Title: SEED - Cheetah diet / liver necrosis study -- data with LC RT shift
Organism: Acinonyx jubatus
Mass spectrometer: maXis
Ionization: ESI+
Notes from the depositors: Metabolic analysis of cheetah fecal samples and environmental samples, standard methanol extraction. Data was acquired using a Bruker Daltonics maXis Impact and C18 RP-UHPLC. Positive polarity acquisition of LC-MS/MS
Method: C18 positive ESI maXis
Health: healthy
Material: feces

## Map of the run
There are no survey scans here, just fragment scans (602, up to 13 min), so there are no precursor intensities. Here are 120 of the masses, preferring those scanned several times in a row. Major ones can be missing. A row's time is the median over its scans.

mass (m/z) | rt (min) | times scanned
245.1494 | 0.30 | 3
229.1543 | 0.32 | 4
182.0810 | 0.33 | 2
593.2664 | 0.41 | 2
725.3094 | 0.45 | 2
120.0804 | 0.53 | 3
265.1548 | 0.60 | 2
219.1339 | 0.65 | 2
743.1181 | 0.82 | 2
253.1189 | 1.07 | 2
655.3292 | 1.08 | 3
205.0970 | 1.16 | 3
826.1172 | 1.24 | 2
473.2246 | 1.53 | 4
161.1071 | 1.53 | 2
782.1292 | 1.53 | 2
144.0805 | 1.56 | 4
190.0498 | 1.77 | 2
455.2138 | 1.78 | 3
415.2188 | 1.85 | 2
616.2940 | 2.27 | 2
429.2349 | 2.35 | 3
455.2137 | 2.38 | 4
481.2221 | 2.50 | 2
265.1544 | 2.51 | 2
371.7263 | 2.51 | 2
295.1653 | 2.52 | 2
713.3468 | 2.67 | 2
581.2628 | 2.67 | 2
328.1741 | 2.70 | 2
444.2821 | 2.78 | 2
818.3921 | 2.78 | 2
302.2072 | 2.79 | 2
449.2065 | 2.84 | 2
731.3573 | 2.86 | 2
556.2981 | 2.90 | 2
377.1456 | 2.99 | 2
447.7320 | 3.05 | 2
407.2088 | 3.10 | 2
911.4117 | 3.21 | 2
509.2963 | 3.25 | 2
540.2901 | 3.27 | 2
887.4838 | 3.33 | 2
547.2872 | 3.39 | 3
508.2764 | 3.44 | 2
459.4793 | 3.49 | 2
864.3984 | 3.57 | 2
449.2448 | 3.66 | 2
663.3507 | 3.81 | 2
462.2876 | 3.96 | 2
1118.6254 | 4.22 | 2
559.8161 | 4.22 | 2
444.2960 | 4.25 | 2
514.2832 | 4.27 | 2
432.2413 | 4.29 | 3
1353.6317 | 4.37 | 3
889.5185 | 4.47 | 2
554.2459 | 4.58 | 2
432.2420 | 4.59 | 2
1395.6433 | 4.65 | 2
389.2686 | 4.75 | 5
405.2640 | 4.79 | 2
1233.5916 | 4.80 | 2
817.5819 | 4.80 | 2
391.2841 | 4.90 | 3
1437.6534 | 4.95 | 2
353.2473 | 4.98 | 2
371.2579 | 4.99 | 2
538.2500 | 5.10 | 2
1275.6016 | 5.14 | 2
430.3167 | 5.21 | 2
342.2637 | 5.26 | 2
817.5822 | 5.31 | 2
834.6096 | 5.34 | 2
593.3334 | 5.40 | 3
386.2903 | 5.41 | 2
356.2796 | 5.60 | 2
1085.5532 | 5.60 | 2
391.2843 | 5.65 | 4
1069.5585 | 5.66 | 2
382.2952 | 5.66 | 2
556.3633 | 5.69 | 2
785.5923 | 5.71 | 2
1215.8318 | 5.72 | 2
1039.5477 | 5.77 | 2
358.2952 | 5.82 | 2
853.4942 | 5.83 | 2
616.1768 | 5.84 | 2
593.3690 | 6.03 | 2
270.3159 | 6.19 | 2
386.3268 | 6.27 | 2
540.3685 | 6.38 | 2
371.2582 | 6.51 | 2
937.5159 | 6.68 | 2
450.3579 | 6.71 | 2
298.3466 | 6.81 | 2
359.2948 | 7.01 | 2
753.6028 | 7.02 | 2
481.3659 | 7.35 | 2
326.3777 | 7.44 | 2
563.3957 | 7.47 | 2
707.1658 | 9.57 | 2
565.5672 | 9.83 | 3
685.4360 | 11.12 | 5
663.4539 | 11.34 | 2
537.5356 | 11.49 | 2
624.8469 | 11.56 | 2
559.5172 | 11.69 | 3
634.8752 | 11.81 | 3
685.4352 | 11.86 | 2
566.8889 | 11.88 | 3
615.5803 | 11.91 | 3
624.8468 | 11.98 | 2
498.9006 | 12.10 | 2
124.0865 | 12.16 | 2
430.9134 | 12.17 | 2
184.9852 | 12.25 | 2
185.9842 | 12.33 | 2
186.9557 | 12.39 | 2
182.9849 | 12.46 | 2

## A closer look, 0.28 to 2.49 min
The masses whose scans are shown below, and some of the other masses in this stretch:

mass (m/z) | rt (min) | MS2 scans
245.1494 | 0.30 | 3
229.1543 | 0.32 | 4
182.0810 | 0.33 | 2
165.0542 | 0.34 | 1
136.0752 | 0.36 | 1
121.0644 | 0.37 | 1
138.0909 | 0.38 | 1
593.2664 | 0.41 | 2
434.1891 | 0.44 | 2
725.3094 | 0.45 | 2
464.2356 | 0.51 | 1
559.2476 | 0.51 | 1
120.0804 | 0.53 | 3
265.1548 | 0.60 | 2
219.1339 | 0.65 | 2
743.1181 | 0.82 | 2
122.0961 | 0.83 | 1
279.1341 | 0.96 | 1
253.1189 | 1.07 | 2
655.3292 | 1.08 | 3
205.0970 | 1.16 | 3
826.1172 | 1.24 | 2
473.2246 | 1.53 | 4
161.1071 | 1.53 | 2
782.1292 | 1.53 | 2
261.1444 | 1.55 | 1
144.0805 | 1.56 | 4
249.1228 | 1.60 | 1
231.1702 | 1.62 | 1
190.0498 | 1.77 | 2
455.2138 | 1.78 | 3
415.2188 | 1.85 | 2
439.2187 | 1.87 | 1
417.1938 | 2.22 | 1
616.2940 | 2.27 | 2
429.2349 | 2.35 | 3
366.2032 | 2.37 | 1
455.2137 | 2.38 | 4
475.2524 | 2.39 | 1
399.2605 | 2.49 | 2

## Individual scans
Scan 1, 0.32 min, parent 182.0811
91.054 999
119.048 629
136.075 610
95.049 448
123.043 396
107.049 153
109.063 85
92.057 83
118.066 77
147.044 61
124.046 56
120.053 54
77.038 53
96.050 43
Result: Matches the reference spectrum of Tyrosine. Formula C9H11NO3, ion [M+H]+, structure NC(Cc1ccc(O)cc1)C(=O)O. Isomers are not excluded.
Fragment ions:
77.038 C6H5+ phenyl
91.054 C7H7+ benzyl/tropylium
95.049 C6H7O+ (*c1ccc(O)cc1)
107.049 C7H7O+ hydroxybenzyl
118.066 C8H8N+ (CH2O2 + H2O lost)
119.048 C8H7O+ (CH5NO2 lost)
123.043 C7H7O2+ (C2H5NO lost)
136.075 C8H10NO+ tyrosine immonium
147.044 C9H7O2+ (H2O + NH3 lost)

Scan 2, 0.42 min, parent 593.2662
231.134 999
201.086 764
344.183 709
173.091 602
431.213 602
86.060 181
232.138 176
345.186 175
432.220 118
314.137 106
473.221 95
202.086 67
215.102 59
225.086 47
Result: C24H41N4O13+; most likely C24H40N4O13 as [M+H]+. No structure assigned.
Ranked candidates for C24H40N4O13 [M+H]+:
CC(C)C(NC(=O)C1CC(O)CN1C(=O)C1CC(O)CN1C(=O)C(N)COC1OC(CO)C(O)C(O)C1O)C(=O)O (in silico), p=0.14
not listed, p=0.86
Fragment ions:
86.060 C4H8NO+
173.091 C7H13N2O3+
201.086 C8H13N2O4+
202.086 C12H12NO2+
215.102 C9H15N2O4+
225.086 C10H13N2O4+
231.134 C10H19N2O4+
344.183 C17H28O7+•
431.213 C18H31N4O8+

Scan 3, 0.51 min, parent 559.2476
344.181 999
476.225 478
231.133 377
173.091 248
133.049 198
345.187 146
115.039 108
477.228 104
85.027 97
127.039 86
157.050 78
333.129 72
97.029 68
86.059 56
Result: Small ions: 173.091 C7H13N2O3+, 133.049 C5H9O4+, 127.039 C6H7O3+, 115.039 C5H7O3+.

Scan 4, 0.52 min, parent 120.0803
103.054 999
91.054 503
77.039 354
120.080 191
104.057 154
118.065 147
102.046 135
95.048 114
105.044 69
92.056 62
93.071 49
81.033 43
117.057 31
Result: Ion formula C8H10N+; adduct and structure open.
Fragment ions:
77.039 C6H5+ (C2H5N lost)
91.054 C7H7+ (CH3N lost)
102.046 C8H6+•
103.054 C8H7+ (NH3 lost)
120.080 C8H10N+ (precursor)

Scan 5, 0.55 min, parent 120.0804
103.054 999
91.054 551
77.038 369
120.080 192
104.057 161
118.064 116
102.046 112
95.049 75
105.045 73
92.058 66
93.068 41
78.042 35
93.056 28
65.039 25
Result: Ion formula C8H10N+; adduct and structure open.
Fragment ions:
77.038 C6H5+ (C2H5N lost)
91.054 C7H7+ (CH3N lost)
102.046 C8H6+•
103.054 C8H7+ (NH3 lost)
120.080 C8H10N+ (precursor)

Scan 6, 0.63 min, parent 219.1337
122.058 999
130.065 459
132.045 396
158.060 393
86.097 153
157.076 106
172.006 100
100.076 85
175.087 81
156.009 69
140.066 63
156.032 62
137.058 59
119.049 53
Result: C9H19N2O4+; most likely C9H18N2O4 as [M+H]+. No structure assigned. This scan alone may not settle the call.
Fragment ions:
100.076 C5H10NO+
119.049 C8H7O+
130.065 C9H8N+

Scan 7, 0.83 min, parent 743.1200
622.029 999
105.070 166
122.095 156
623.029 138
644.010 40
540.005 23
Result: C23H26F3N8O15S+ fits the precursor's mass; [M+H]+ of C23H25F3N8O15S. Structure not assigned.
Fragment ions:
122.095 C8H12N+
644.010 C17H13F3N7O15S+ (C6H13N lost)

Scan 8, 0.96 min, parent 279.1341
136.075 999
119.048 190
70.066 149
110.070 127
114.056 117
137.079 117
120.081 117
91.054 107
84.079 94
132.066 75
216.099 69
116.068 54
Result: Tentatively tyrosyl-proline, NC(Cc1ccc(O)cc1)C(=O)N1CCCC1C(=O)O or a related isomer (C14H18N2O4, [M+H]+). Likely class: Carboxylic acids and derivatives. This scan alone may not settle the call.
Fragment ions:
91.054 C7H7+
120.081 C8H10N+
132.066 C5H10NO3+
136.075 C8H10NO+

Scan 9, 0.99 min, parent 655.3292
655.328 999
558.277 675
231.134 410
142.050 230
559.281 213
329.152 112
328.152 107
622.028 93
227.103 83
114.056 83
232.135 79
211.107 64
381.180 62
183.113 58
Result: C29H47N6O11+; most likely C29H46N6O11 as [M+H]+. No structure assigned.
Ranked candidates for C29H46N6O11 [M+H]+:
CC(C)C(NC(=O)C1CC(O)CN1C(=O)C(NC(=O)C1CC(O)CN1C(=O)C1CC(O)CN1C(=O)C1CCCN1)C(C)O)C(=O)O (in silico), p=0.16
not listed, p=0.84
Fragment ions:
114.056 C5H8NO2+
142.050 C6H8NO3+
183.113 C9H15N2O2+
211.107 C10H15N2O3+
227.103 C11H11N6+
329.152 C23H21O2+
558.277 C24H40N5O10+ (C5H7NO lost)
655.328 C29H47N6O11+ (precursor)

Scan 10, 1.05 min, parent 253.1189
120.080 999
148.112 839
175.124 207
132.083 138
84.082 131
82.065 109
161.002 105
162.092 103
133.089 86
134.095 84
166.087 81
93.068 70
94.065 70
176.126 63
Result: Tentatively Ser-phe, NC(CO)C(=O)NC(Cc1ccccc1)C(=O)O or a related isomer (C12H16N2O4, [M+H]+). This scan alone may not settle the call.
Ranked candidates for C12H16N2O4 [M+H]+:
Ser-phe, NC(CO)C(=O)NC(Cc1ccccc1)C(=O)O, p=0.32
not listed, p=0.68
Fragment ions:
82.065 C5H8N+
94.065 C6H8N+
120.080 C8H10N+
148.112 C10H14N+

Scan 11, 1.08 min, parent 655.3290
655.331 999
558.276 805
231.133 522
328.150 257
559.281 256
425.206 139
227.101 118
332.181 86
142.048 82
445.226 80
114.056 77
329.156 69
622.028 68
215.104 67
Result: C29H47N6O11+; most likely C29H46N6O11 as [M+H]+. No structure assigned.
Ranked candidates for C29H46N6O11 [M+H]+:
CC(C)C(NC(=O)C1CC(O)CN1C(=O)C(NC(=O)C1CC(O)CN1C(=O)C1CC(O)CN1C(=O)C1CCCN1)C(C)O)C(=O)O (in silico), p=0.16
not listed, p=0.84
Fragment ions:
142.048 C4H6N4O2+•
215.104 C10H11N6+
227.101 C8H13N5O3+•
231.133 C10H19N2O4+
328.150 C14H22N3O6+
332.181 C14H26N3O6+
558.276 C24H40N5O10+ (C5H7NO lost)
655.331 C29H47N6O11+ (precursor)

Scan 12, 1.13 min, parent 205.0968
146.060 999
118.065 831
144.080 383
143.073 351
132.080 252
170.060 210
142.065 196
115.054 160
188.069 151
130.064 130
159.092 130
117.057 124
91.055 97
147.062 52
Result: [M+H]+ of Tryptophan (C11H12N2O2); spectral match. NC(Cc1c[nH]c2ccccc12)C(=O)O.
Fragment ions:
115.054 C9H7+ (C2H6N2O2 lost)
117.057 C8H7N+•
118.065 C8H8N+ (*c1c[nH]c2ccccc12)
130.064 C9H8N+ indolylmethyl (quinolinium)
132.080 C9H10N+ (*Cc1c[nH]c2ccccc12)
142.065 C10H8N+ (CH5NO2 lost)
143.073 C10H9N+•
144.080 C10H10N+ (CH3NO2 lost)
146.060 C9H8NO+ (C2H5NO lost)
159.092 C10H11N2+ tryptophan immonium
170.060 C11H8NO+ (H2O + NH3 lost)

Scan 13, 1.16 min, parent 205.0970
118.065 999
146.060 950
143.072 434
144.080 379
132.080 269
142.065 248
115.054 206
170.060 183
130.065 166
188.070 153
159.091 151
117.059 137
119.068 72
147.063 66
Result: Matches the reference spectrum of Tryptophan. Formula C11H12N2O2, ion [M+H]+, structure NC(Cc1c[nH]c2ccccc12)C(=O)O.
Fragment ions:
115.054 C9H7+ (C2H6N2O2 lost)
118.065 C8H8N+ (*c1c[nH]c2ccccc12)
130.065 C9H8N+ indolylmethyl (quinolinium)
132.080 C9H10N+ (*Cc1c[nH]c2ccccc12)
142.065 C10H8N+ (CH5NO2 lost)
143.072 C10H9N+•
144.080 C10H10N+ (CH3NO2 lost)
146.060 C9H8NO+ (C2H5NO lost)
159.091 C10H11N2+ tryptophan immonium
170.060 C11H8NO+ (H2O + NH3 lost)
188.070 C11H10NO2+ (NH3 lost)

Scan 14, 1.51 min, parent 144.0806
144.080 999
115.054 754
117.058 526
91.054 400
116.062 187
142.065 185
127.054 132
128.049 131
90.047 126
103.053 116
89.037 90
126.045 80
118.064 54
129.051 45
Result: Ion formula C10H10N+; adduct and structure open.
Fragment ions:
90.047 C7H6+•
91.054 C7H7+ (C3H3N lost)
115.054 C9H7+ (CH3N lost)
116.062 C9H8+•
127.054 C10H7+ (NH3 lost)
128.049 C9H6N+ (CH4 lost)
144.080 C10H10N+ (precursor)

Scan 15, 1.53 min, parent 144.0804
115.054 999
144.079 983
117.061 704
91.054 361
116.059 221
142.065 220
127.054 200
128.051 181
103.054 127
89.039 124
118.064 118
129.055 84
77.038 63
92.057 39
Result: Ion formula C10H10N+; adduct and structure open.
Fragment ions:
77.038 C6H5+ (C4H5N lost)
89.039 C7H5+ (C3H5N lost)
91.054 C7H7+ (C3H3N lost)
103.054 C8H7+ (C2H3N lost)
115.054 C9H7+ (CH3N lost)
127.054 C10H7+ (NH3 lost)
144.079 C10H10N+ (precursor)

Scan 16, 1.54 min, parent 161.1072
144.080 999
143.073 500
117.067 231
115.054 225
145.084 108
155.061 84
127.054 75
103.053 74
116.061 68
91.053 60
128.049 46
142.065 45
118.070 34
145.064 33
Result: [M+H]+ of C10H12N2, probably Tryptamine, NCCc1c[nH]c2ccccc12.
Ranked candidates for C10H12N2 [M+H]+:
Tryptamine, NCCc1c[nH]c2ccccc12, p=0.83
not listed, p=0.17
Fragment ions:
91.053 C7H7+ (C3H6N2 lost)
103.053 C8H7+ (C2H6N2 lost)
115.054 C9H7+ (CH6N2 lost)
143.073 C10H9N+•
144.080 C10H10N+ (NH3 lost)

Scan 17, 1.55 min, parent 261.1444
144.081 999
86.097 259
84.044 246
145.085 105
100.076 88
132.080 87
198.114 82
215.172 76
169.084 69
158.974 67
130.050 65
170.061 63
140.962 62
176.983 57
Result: C11H21N2O5+; most likely C11H20N2O5 as [M+H]+. No structure assigned. This scan alone may not settle the call.
Ranked candidates for C11H20N2O5 [M+H]+:
glutamylisoleucine, CCC(C)C(NC(=O)C(N)CCC(=O)O)C(=O)O, p=0.35
Glu-Leu, CC(C)CC(NC(=O)C(N)CCC(=O)O)C(=O)O, p=0.03
gamma-Glu-Ile, CCC(C)C(NC(=O)CCC(N)C(=O)O)C(=O)O, p=0.03
not listed, p=0.59
Fragment ions:
84.044 C4H6NO+
86.097 C5H12N+
100.076 C5H10NO+
130.050 C5H8NO3+
132.080 C9H10N+
144.081 C10H10N+

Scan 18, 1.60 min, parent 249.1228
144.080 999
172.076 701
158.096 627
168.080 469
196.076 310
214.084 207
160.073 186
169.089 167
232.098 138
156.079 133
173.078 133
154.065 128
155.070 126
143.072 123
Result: C13H17N2O3+; most likely C13H16N2O3 as [M+H]+. No structure assigned.
Ranked candidates for C13H16N2O3 [M+H]+:
2-amino-3-[2-(2-hydroxyethyl)-1H-indol-3-yl]propanoic acid, NC(Cc1c(CCO)[nH]c2ccccc12)C(=O)O, p=0.26
NC(CC12COCC1Nc1ccccc12)C(=O)O, p=0.06
NC(CC12CCOC1Nc1ccccc12)C(=O)O, p=0.04
NC(CC12OCCC1Nc1ccccc12)C(=O)O, p=0.04
not listed, p=0.60
Fragment ions:
143.072 C10H9N+•
144.080 C10H10N+
154.065 C11H8N+
155.070 C8H11O3+ (C5H6N2 lost)
158.096 C11H12N+ (C2H5NO3 lost)
168.080 C12H10N+
169.089 C12H11N+•
172.076 C11H10NO+ (C2H7NO2 lost)
196.076 C13H10NO+ (2 H2O + NH3 lost)

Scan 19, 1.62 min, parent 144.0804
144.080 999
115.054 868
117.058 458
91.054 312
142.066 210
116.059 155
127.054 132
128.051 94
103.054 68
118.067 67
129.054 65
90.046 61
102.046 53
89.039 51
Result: Elutes with scan 16, and together they fit one molecule, C10H12N2, as [M+H]+ there and [M+H-NH3]+ here. The ion is then C10H10N+.
Fragment ions:
89.039 C7H5+ (C3H5N lost)
91.054 C7H7+ (C3H3N lost)
103.054 C8H7+ (C2H3N lost)
115.054 C9H7+ (CH3N lost)
117.058 C8H7N+•
127.054 C10H7+ (NH3 lost)
144.080 C10H10N+ (precursor)

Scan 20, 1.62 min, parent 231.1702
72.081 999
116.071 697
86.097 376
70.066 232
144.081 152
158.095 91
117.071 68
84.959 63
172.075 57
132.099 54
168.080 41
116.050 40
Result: Ion formula probably C11H23N2O3+. This spectrum alone may not be enough to confirm it.
Fragment ions:
72.081 C4H10N+
86.097 C5H12N+
116.071 C5H10NO2+

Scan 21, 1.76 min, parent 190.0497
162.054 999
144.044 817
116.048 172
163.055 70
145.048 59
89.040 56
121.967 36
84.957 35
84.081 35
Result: [M+H]+ of C10H7NO3, probably Kynurenic acid, O=C(O)c1cc(=O)c2ccccc2[nH]1.
Ranked candidates for C10H7NO3 [M+H]+:
Kynurenic acid, O=C(O)c1cc(=O)c2ccccc2[nH]1, p=0.78
8-hydroxy-2-quinolinecarboxylic acid, O=C(O)c1ccc2cccc(O)c2n1, p=0.05
not listed, p=0.17
Fragment ions:
144.044 C9H6NO+ (CH2O2 lost)
162.054 C9H8NO2+ (CO lost)

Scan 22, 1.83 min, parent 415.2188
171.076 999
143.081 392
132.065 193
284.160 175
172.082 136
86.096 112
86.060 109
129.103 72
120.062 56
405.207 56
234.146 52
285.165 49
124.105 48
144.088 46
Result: C18H31N4O7+; most likely C18H30N4O7 as [M+H]+. No structure assigned.
Ranked candidates for C18H30N4O7 [M+H]+:
CC(C)CC(NC(=O)CNC(=O)C1CC(O)CN1)C(=O)N1CC(O)CC1C(=O)O (in silico), p=0.07
CC(=O)NC(C)C(=O)NCC(=O)NC(CC(C)C)C(=O)N1CC(O)CC1C(=O)O (in silico), p=0.03
not listed, p=0.90
Fragment ions:
86.060 C4H8NO+
86.096 C5H12N+
129.103 C6H13N2O+
132.065 C5H10NO3+
143.081 C6H11N2O2+
171.076 C7H11N2O3+
284.160 C13H22N3O4+

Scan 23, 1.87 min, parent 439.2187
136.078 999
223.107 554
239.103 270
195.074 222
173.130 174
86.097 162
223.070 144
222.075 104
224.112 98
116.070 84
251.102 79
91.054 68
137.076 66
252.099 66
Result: Small ions: 116.070 C5H10NO2+, 91.054 C7H7+, 86.097 C5H12N+. Often a marker: 86.097 (leucine or isoleucine immonium); isomers are possible.

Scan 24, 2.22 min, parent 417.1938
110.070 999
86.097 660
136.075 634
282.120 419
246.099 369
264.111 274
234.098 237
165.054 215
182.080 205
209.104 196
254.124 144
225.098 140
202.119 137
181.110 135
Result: Small ions: 136.075 C8H10NO+, 110.070 C5H8N3+, 86.097 C5H12N+. Often a marker: 136.075 (tyrosine immonium), 110.070 (histidine immonium), 86.097 (leucine or isoleucine immonium); isomers are possible.

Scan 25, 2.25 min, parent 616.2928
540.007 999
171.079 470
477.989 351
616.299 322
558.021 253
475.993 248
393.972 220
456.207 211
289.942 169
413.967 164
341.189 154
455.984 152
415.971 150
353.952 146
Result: Ion formula C25H42N7O11+; adduct and structure open. This scan alone may not settle the call. Much of the strong signal is not assigned to this ion.

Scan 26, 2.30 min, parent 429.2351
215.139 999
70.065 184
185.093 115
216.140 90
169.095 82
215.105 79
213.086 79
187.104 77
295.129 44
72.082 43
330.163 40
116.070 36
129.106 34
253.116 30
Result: C19H33N4O7+; most likely C19H32N4O7 as [M+H]+. No structure assigned.
Ranked candidates for C19H32N4O7 [M+H]+:
CC(C)C(N)C(=O)NC(CC(=O)O)C(=O)N1CCCC1C(=O)NC(C(=O)O)C(C)C (in silico), p=0.22
not listed, p=0.78
Fragment ions:
70.065 C4H8N+
185.093 C8H13N2O3+
213.086 C9H13N2O4+
215.105 C14H15O2+
215.139 C10H19N2O3+
295.129 C14H19N2O5+

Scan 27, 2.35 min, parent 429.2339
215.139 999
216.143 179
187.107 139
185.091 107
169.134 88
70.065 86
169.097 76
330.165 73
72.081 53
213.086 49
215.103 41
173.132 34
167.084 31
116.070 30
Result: C19H33N4O7+; most likely C19H32N4O7 as [M+H]+. No structure assigned.
Ranked candidates for C19H32N4O7 [M+H]+:
CC(C)C(N)C(=O)NC(CC(=O)O)C(=O)N1CCCC1C(=O)NC(C(=O)O)C(C)C (in silico), p=0.22
not listed, p=0.78
Fragment ions:
70.065 C4H8N+
72.081 C4H10N+
169.097 C8H13N2O2+
169.134 C9H17N2O+
185.091 C8H13N2O3+
187.107 C8H15N2O3+
213.086 C9H13N2O4+
215.103 C9H15N2O4+
215.139 C10H19N2O3+
330.165 C14H24N3O6+ (C5H9NO lost)

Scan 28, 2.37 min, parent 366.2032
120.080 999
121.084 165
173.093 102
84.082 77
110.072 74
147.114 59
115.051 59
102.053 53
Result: Ion formula probably C18H28N3O5+. This scan alone may not settle the call.
Fragment ions:
120.080 C8H10N+
173.093 C7H13N2O3+

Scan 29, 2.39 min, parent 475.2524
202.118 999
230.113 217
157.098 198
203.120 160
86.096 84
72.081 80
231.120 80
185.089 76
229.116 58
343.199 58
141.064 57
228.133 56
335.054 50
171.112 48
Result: Ion formula probably C19H35N6O8+.
Fragment ions:
72.081 C4H10N+
86.096 C5H12N+
171.112 C8H15N2O2+
202.118 C8H16N3O3+
228.133 C10H18N3O3+
230.113 C9H16N3O4+
231.120 C7H15N6O3+

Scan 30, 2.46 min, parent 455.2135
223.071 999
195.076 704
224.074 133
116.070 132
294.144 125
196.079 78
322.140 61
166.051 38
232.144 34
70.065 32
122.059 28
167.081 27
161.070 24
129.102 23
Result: Ion formula probably C20H31N4O8+. This ion alone may not settle the call.
Fragment ions:
116.070 C5H10NO2+
195.076 C9H11N2O3+
223.071 C10H11N2O4+
294.144 C14H20N3O4+
322.140 C15H20N3O5+

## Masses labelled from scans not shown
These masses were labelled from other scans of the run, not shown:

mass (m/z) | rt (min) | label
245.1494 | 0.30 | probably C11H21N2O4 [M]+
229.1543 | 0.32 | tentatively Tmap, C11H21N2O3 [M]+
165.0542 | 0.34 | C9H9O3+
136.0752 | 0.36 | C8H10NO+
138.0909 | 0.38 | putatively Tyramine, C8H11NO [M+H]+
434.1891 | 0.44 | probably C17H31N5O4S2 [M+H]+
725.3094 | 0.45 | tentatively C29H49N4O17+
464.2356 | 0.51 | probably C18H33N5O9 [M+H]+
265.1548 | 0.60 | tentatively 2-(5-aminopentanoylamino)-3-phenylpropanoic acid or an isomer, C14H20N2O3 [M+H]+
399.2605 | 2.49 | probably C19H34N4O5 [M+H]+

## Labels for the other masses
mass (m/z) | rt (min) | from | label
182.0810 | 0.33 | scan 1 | putatively Tyrosine, C9H11NO3 [M+H]+
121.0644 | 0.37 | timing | probably [M+H-NH3]+ of the molecule that gives 138.0909 (putatively Tyramine)
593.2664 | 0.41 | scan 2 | probably C24H40N4O13 [M+H]+
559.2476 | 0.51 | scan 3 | not assigned
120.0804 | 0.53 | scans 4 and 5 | C8H10N+
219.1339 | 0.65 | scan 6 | probably C9H18N2O4 [M+H]+
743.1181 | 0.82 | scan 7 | probably C23H25F3N8O15S [M+H]+
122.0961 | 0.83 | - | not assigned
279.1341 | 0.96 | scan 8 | tentatively tyrosyl-proline or an isomer, C14H18N2O4 [M+H]+
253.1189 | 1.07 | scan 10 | tentatively Ser-phe or an isomer, C12H16N2O4 [M+H]+
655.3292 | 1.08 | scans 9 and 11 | probably C29H46N6O11 [M+H]+
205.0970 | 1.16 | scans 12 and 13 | putatively Tryptophan, C11H12N2O2 [M+H]+
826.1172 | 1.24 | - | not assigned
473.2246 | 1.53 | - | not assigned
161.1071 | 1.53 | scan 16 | likely Tryptamine, C10H12N2 [M+H]+
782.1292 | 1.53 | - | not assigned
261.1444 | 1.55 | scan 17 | probably C11H20N2O5 [M+H]+
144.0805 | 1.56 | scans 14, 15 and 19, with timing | probably [M+H-NH3]+ of the molecule that gives 161.1071 (likely Tryptamine)
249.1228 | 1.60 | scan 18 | probably C13H16N2O3 [M+H]+
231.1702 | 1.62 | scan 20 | tentatively C11H23N2O3+
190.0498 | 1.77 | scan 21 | likely Kynurenic acid, C10H7NO3 [M+H]+
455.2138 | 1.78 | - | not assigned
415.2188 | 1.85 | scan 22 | probably C18H30N4O7 [M+H]+
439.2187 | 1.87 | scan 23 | not assigned
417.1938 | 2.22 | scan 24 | not assigned
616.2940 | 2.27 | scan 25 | probably C25H42N7O11+ (the spectrum may be mixed)
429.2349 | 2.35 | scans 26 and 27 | probably C19H32N4O7 [M+H]+
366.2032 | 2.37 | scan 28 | tentatively C18H28N3O5+
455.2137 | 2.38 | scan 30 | tentatively C20H31N4O8+
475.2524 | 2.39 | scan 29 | tentatively C19H35N6O8+

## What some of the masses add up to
- At 0.38 min, 2 masses probably come from one molecule, putatively Tyramine (C8H11NO): 138.0909 [M+H]+ and 121.0644 [M+H-NH3]+.
- At 1.53 min, 2 masses probably come from one molecule, likely Tryptamine (C10H12N2): 161.1071 [M+H]+ and 144.0805 [M+H-NH3]+.